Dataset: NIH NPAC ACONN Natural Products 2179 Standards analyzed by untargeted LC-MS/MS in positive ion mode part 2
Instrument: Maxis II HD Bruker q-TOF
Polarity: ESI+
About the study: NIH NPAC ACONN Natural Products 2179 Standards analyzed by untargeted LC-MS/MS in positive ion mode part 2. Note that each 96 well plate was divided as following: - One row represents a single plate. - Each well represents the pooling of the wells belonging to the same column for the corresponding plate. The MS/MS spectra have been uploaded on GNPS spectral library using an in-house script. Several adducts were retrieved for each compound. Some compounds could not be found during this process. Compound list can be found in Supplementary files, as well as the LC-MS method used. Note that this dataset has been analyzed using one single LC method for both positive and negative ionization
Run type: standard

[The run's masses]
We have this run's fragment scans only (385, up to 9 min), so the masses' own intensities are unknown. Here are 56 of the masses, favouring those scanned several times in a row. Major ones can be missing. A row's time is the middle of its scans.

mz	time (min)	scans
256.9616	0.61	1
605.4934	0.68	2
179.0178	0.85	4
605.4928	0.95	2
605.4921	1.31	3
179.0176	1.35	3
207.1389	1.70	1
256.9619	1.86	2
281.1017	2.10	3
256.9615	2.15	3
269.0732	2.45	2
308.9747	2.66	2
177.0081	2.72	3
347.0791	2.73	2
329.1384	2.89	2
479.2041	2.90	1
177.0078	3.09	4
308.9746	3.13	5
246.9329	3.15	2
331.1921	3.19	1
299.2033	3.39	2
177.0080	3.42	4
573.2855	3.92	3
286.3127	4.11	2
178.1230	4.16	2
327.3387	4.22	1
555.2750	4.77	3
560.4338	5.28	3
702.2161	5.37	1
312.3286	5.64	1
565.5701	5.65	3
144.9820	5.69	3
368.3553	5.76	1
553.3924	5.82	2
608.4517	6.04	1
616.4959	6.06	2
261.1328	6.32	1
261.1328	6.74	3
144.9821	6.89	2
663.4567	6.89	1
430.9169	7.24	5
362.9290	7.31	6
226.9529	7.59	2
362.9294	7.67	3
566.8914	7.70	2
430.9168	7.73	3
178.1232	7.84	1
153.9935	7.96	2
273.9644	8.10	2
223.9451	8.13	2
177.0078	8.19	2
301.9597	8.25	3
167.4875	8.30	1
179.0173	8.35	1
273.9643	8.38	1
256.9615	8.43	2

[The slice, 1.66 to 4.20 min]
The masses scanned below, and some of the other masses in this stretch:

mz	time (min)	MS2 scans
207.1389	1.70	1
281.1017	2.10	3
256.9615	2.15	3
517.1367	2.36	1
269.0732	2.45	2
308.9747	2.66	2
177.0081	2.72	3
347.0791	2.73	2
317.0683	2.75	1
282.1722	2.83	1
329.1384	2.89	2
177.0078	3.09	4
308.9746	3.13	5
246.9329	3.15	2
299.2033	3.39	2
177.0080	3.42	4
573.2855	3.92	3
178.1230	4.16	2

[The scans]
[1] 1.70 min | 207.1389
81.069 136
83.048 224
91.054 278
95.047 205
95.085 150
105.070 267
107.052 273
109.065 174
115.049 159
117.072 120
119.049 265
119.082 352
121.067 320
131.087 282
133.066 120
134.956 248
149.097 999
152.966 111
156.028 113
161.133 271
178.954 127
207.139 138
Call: The ion is C13H19O2+.

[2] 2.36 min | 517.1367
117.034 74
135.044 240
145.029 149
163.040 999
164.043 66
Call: [M+H]+ of C25H24O12: Isochlorogenic acid A, O=C(C=Cc1ccc(O)c(O)c1)OC1CC(O)(C(=O)O)CC(OC(=O)C=Cc2ccc(O)c(O)c2)C1O, or an isomer much like it.
Possible structures for C25H24O12 [M+H]+ (probability): Isochlorogenic acid A, O=C(C=Cc1ccc(O)c(O)c1)OC1CC(O)(C(=O)O)CC(OC(=O)C=Cc2ccc(O)c(O)c2)C1O 42%; 3,4-di-O-caffeoylquinic acid, O=C(C=Cc1ccc(O)c(O)c1)OC1CC(O)(C(=O)O)CC(O)C1OC(=O)C=Cc1ccc(O)c(O)c1 17%; Cynarin, O=C(C=Cc1ccc(O)c(O)c1)OC1CC(OC(=O)C=Cc2ccc(O)c(O)c2)(C(=O)O)CC(O)C1O 13%; 1,4-Dicaffeoylquinic acid, O=C(C=Cc1ccc(O)c(O)c1)OC1C(O)CC(OC(=O)C=Cc2ccc(O)c(O)c2)(C(=O)O)CC1O 6%; not listed 22%

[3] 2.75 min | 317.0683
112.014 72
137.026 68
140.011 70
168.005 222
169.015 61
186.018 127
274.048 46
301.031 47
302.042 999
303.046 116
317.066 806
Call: The ion is C16H13O7+.

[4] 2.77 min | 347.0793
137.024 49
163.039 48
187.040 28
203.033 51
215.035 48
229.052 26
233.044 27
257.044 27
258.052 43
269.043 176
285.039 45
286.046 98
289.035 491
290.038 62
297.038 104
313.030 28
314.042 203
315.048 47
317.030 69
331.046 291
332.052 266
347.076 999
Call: [M+H]+ of C17H14O8: Axillarin, COc1c(O)cc2oc(-c3ccc(O)c(O)c3)c(OC)c(=O)c2c1O, or an isomer much like it.
Possible structures for C17H14O8 [M+H]+ (probability): Axillarin, COc1c(O)cc2oc(-c3ccc(O)c(O)c3)c(OC)c(=O)c2c1O 28%; not listed 72%

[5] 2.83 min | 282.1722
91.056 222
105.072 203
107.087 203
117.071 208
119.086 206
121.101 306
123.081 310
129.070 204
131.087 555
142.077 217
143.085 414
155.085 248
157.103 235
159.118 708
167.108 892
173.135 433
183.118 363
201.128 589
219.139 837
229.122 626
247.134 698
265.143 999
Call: Likely formula C15H20O4 ([M+NH4]+, ion C15H24NO4+).
Possible structures for C15H20O4 [M+NH4]+ (probability): Ambrosic acid, C=C(C(=O)O)C1CC2(C)C(=O)CCC23OC1CC3C 45%; Carpesiolin, C=C1C(=O)OC2CC(C)C3CCC(=O)C3(C)C(O)C12 8%; Coronopilin, C=C1C(=O)OC2C1CCC(C)C1(O)CCC(=O)C21C 7%; C=C1C(=O)OCC1CC=C(C)CC1CC(C)C(=O)O1 7%; Peruvin, C=C1C(=O)OC2CC(C)C3(O)CCC(=O)C3(C)CC12 6%; not listed 27%

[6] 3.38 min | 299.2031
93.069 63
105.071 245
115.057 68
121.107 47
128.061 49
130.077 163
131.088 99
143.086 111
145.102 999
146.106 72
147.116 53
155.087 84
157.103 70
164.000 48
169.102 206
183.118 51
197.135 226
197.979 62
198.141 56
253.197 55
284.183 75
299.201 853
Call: The ion is C20H27O2+.

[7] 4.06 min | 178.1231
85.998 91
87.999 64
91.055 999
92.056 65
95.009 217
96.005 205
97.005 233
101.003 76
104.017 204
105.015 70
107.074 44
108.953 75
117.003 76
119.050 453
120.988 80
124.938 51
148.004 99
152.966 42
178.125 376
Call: The ion is C11H16NO+.

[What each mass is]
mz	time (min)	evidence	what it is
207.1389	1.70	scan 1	C13H19O2+
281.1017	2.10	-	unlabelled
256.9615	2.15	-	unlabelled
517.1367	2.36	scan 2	Isochlorogenic acid A or an isomer, C25H24O12 [M+H]+
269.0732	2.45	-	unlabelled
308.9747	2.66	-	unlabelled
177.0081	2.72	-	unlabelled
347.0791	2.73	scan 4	Axillarin or an isomer, C17H14O8 [M+H]+
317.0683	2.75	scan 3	C16H13O7+
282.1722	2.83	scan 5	probably C15H20O4 [M+NH4]+
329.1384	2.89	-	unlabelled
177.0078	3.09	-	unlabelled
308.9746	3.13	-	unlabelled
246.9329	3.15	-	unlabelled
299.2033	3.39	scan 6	C20H27O2+
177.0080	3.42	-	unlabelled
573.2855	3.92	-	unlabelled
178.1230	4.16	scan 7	C11H16NO+